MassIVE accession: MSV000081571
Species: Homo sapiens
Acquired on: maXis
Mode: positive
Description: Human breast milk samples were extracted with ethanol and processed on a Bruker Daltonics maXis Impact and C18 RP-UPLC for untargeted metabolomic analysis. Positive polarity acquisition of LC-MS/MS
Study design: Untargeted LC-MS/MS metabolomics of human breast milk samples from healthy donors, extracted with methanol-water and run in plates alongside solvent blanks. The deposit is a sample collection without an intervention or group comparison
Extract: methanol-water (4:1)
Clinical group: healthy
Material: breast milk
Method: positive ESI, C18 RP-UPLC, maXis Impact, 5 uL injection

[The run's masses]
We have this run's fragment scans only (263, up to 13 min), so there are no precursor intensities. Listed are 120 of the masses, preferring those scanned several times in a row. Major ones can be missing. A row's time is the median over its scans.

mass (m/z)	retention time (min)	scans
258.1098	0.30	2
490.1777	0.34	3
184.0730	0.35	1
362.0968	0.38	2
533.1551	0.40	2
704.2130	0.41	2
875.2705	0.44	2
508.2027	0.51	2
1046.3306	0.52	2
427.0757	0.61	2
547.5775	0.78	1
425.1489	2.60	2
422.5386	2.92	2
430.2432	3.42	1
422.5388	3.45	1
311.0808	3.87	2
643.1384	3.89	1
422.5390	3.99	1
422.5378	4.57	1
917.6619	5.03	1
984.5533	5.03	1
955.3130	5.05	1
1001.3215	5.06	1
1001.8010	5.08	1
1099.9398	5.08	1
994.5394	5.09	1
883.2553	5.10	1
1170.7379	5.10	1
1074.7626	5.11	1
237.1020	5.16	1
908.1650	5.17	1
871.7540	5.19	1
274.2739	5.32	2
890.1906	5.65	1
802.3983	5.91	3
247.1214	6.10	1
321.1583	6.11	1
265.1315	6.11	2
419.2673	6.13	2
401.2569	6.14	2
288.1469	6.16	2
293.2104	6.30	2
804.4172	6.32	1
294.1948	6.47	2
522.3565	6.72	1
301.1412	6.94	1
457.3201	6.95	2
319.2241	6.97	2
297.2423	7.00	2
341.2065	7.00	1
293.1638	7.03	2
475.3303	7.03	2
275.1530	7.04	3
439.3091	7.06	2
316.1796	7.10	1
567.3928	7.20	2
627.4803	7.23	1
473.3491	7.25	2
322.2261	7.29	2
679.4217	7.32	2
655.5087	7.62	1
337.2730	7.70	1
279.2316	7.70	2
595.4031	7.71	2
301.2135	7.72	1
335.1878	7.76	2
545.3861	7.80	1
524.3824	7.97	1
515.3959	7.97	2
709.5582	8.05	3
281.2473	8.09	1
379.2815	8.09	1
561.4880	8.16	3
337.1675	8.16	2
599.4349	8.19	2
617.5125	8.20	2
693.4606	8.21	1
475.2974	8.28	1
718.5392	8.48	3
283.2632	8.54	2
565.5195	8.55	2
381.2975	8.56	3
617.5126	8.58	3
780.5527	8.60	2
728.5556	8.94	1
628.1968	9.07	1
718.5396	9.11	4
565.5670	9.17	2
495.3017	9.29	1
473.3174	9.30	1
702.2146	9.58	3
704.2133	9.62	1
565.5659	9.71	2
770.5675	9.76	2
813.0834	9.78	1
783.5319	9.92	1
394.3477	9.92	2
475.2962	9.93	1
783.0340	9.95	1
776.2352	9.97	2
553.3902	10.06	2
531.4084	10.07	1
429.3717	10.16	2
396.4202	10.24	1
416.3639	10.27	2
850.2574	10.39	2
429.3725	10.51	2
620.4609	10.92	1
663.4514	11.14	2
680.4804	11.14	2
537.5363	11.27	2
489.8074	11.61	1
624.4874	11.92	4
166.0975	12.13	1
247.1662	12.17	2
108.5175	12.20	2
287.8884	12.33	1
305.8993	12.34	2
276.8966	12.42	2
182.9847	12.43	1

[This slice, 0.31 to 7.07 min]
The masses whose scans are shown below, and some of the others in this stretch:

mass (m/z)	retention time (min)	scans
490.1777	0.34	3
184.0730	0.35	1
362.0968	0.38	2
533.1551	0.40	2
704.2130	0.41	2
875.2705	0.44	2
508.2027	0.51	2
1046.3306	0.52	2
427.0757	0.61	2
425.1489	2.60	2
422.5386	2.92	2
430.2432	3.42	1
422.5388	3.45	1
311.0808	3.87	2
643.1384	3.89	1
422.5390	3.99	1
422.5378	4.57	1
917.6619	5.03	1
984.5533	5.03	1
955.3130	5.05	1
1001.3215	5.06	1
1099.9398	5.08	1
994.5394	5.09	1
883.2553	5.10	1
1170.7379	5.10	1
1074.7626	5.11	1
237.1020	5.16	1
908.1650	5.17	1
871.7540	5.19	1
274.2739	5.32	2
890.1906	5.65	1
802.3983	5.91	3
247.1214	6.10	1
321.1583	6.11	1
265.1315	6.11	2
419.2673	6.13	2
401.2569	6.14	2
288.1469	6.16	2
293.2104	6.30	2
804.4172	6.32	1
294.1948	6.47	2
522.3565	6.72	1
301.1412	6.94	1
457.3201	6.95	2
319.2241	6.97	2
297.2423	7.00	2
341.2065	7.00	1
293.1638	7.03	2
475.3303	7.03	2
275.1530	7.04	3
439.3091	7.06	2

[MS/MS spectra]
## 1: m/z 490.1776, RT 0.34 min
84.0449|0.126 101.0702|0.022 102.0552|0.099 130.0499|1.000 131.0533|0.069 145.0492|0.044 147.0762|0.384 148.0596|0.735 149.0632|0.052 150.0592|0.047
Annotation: Probably not a sample metabolite as such: magnesium adduct ion, MgC17H30N4O11+.

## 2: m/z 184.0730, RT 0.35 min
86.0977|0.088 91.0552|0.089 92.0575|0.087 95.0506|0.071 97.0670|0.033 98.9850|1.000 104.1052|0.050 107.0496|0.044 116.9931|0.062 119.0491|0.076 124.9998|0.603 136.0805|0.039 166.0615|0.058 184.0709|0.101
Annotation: Precursor loses C3H9N to 124.9998. Ion formula C5H15NO4P+; adduct and structure open. A better scan would help confirm this.

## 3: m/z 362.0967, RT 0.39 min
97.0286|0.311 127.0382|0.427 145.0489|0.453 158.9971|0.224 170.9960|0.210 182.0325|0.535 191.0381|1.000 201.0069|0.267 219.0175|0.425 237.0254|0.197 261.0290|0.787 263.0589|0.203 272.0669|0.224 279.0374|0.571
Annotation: Precursor loses C6H12O6 to 182.0325. By mass alone: 97.0286 C5H5O2+.

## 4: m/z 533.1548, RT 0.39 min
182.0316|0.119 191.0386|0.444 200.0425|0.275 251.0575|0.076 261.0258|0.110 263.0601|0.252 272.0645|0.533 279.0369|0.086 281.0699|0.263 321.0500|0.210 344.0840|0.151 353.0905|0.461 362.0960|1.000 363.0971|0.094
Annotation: Precursor loses C6H12O6 to 353.0905. Formula candidates: C20H29N4O11S+, score 0.15.

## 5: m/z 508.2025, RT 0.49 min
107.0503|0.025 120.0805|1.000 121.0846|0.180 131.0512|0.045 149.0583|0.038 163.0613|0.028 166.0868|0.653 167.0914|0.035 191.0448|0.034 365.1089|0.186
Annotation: By mass alone: 166.0868 C9H12NO2+, 120.0805 C8H10N+.

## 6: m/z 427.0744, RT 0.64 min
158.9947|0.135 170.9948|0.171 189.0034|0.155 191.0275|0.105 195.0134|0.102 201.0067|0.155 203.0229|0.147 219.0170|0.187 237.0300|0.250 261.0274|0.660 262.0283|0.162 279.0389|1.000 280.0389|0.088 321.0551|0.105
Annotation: Unknown.

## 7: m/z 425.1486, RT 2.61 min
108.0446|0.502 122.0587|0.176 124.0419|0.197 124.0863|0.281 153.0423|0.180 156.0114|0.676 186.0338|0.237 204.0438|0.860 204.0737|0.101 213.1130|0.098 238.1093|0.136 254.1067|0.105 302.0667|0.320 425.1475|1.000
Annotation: Best ion formula, uncertain: C18H25N4O6S+.
Structure candidates for C18H24N4O6S [M+H]+, most likely first:
- Cc1cc(C)nc(NS(=O)(=O)c2ccc(NC3OC(C)C(O)C(O)C3O)cc2)n1 (in silico): 0.15
- something else: 0.85

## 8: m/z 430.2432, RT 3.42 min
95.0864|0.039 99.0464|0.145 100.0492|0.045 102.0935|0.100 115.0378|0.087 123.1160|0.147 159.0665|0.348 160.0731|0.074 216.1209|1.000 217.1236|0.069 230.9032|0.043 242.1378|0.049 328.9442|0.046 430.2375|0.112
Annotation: Best ion formula, uncertain: C21H36NO8+. A better scan would help confirm this. Some main peaks are unassigned, so the spectrum may be mixed.

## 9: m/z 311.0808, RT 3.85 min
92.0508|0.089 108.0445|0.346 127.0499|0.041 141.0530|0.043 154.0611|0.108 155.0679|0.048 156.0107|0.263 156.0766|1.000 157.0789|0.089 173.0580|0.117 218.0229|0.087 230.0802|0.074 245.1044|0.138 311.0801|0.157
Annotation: [M+H]+ of C12H14N4O4S, probably Sulfadimethoxine, COc1cc(NS(=O)(=O)c2ccc(N)cc2)nc(OC)n1. Class: Benzene and substituted derivatives.
Structure candidates for C12H14N4O4S [M+H]+, most likely first:
- Sulfadimethoxine, COc1cc(NS(=O)(=O)c2ccc(N)cc2)nc(OC)n1: 0.78
- sulphamoprine, COc1cc(OC)nc(NS(=O)(=O)c2ccc(N)cc2)n1: 0.09
- Sulfadoxine, COc1ncnc(NS(=O)(=O)c2ccc(N)cc2)c1OC: 0.05
- something else: 0.08

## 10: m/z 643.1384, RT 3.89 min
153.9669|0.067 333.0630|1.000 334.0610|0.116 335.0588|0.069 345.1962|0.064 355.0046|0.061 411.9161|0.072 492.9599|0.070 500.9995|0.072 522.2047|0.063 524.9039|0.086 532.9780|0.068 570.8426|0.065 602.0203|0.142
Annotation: Elutes with scan 9, and together they fit one molecule, C12H14N4O4S, as [M+H]+ there and [2M+Na]+ here. That would make the ion C24H28N8NaO8S2+.

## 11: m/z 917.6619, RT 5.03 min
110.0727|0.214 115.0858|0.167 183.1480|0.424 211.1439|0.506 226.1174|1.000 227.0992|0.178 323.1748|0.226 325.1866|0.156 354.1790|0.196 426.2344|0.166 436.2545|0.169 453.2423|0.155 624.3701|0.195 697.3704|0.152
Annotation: By mass alone: 115.0858 C5H11N2O+.

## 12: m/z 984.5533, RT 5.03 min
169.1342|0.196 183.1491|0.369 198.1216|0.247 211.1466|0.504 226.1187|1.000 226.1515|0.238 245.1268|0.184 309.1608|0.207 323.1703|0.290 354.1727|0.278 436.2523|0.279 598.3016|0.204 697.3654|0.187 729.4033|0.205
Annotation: By mass alone: 169.1342 C9H17N2O+.

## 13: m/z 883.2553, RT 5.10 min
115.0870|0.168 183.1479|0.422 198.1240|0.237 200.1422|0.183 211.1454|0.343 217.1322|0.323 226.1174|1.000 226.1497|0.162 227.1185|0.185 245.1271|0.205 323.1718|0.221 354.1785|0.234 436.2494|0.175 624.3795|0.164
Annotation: By mass alone: 115.0870 C5H11N2O+.

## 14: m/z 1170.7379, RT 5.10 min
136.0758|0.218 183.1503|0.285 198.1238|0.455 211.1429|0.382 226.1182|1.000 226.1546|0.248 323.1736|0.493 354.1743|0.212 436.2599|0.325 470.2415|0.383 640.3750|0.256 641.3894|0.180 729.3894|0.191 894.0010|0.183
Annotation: By mass alone: 136.0758 C8H10NO+.

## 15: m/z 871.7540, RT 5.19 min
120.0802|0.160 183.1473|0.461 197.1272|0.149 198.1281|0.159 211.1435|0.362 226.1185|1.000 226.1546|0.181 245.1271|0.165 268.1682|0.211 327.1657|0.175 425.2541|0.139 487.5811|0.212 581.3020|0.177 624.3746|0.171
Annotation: By mass alone: 120.0802 C8H10N+.

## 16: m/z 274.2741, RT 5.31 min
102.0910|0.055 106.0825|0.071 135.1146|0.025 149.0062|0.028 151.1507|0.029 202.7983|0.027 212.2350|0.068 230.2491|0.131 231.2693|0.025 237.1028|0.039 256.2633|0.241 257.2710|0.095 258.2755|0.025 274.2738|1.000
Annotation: Precursor loses H2O to 256.2633, HNCO to 231.2693. Ion formula C16H36NO2+; adduct and structure open.

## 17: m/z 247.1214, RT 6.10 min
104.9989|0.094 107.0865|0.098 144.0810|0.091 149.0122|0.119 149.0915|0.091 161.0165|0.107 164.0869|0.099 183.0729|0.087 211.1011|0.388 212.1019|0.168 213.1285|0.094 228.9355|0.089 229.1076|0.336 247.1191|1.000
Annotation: Precursor loses 2 H2O to 211.1011. By mass alone: 144.0810 C10H10N+.

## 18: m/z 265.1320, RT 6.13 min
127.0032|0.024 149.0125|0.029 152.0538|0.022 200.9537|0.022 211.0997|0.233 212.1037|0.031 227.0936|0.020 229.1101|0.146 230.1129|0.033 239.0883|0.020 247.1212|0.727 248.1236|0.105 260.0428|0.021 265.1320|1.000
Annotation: Precursor loses H2O to 247.1212. Best ion formula, uncertain: C17H17N2O+. A better scan would help confirm this.

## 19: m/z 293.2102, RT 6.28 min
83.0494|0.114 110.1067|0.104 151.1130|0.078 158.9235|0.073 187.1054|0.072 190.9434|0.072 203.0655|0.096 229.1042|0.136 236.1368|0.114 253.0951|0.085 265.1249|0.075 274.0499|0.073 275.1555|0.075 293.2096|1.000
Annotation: Best ion formula, uncertain: C18H29O3+. A better scan would help confirm this.

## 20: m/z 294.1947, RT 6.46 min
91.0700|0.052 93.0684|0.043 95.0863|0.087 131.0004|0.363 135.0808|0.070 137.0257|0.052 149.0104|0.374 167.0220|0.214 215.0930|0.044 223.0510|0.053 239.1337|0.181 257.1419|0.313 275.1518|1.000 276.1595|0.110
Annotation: By mass alone: 95.0863 C7H11+.

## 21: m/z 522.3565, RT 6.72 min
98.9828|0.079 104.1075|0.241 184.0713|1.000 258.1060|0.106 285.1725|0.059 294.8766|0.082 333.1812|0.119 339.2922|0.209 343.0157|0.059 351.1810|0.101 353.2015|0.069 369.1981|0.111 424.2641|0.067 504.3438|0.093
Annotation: Ion formula C26H53NO7P+; adduct and structure open.

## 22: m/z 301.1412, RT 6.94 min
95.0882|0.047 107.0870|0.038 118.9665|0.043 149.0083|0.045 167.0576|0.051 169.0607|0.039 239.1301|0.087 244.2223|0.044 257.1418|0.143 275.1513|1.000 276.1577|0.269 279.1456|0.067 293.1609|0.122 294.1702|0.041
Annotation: Ion formula C16H22NaO4+; adduct and structure open. Another ion of the same compound would help confirm this. Some main peaks are unassigned, so the spectrum may be mixed.

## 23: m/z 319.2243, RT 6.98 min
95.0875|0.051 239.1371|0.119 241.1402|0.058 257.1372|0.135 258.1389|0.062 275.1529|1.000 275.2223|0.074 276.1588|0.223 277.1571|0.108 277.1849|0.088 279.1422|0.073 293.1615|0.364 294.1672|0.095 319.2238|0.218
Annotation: Best ion formula, uncertain: C18H32NaO3+. Another ion of the same compound would help confirm this. Some main peaks are unassigned, so the spectrum may be mixed.

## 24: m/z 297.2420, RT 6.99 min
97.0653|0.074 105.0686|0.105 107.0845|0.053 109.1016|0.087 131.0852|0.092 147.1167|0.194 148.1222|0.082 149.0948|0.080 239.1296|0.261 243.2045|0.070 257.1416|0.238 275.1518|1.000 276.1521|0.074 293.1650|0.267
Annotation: Ion formula C18H33O3+; adduct and structure open. A better scan would help confirm this. Some main peaks are unassigned, so the spectrum may be mixed.

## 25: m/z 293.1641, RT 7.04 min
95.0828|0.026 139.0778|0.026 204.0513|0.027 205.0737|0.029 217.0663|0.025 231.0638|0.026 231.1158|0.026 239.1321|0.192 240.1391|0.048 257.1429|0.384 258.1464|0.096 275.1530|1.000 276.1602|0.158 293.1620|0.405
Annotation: Precursor loses H2O to 275.1530, 2 H2O to 257.1429, 3 H2O to 239.1321.

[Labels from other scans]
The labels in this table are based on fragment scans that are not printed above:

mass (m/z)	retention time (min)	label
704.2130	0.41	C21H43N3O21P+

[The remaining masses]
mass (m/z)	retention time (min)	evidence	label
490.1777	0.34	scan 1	probably a magnesium adduct ion
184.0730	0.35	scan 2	probably C5H15NO4P+
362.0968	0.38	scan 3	unknown
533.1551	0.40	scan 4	unknown
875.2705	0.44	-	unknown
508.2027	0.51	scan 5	unknown
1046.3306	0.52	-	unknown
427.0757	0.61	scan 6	unknown
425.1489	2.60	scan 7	tentatively C18H25N4O6S+
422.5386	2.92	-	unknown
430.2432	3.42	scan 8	tentatively C21H36NO8+ (the spectrum may be mixed)
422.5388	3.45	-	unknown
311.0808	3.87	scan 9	likely Sulfadimethoxine, C12H14N4O4S [M+H]+, often an added standard
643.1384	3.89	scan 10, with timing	probably [2M+Na]+ of the molecule that gives 311.0808 (likely Sulfadimethoxine), often an added standard
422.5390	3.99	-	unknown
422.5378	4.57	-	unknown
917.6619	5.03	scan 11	unknown
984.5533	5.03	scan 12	unknown
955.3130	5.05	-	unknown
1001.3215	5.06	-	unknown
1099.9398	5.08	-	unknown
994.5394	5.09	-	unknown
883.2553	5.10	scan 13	unknown
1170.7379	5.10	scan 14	unknown
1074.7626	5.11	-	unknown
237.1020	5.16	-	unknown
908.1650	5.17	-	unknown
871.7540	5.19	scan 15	unknown
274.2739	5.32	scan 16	probably C16H36NO2+
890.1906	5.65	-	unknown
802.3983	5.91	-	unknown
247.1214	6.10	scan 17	unknown
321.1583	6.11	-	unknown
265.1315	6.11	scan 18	tentatively C17H17N2O+
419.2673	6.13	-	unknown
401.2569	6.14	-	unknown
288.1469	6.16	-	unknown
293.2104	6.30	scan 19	tentatively C18H29O3+
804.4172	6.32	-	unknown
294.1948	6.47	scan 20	unknown
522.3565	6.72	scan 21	probably C26H53NO7P+
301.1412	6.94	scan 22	probably C16H22NaO4+ (the spectrum may be mixed)
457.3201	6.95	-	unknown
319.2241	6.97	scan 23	tentatively C18H32NaO3+ (the spectrum may be mixed)
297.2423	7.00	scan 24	probably C18H33O3+ (the spectrum may be mixed)
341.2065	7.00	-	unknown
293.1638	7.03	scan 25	unknown
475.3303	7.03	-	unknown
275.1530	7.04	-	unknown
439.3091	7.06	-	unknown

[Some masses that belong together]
- At 3.87 min, 2 masses probably come from one molecule, likely Sulfadimethoxine (C12H14N4O4S), often an added standard: 311.0808 [M+H]+ and 643.1384 [2M+Na]+.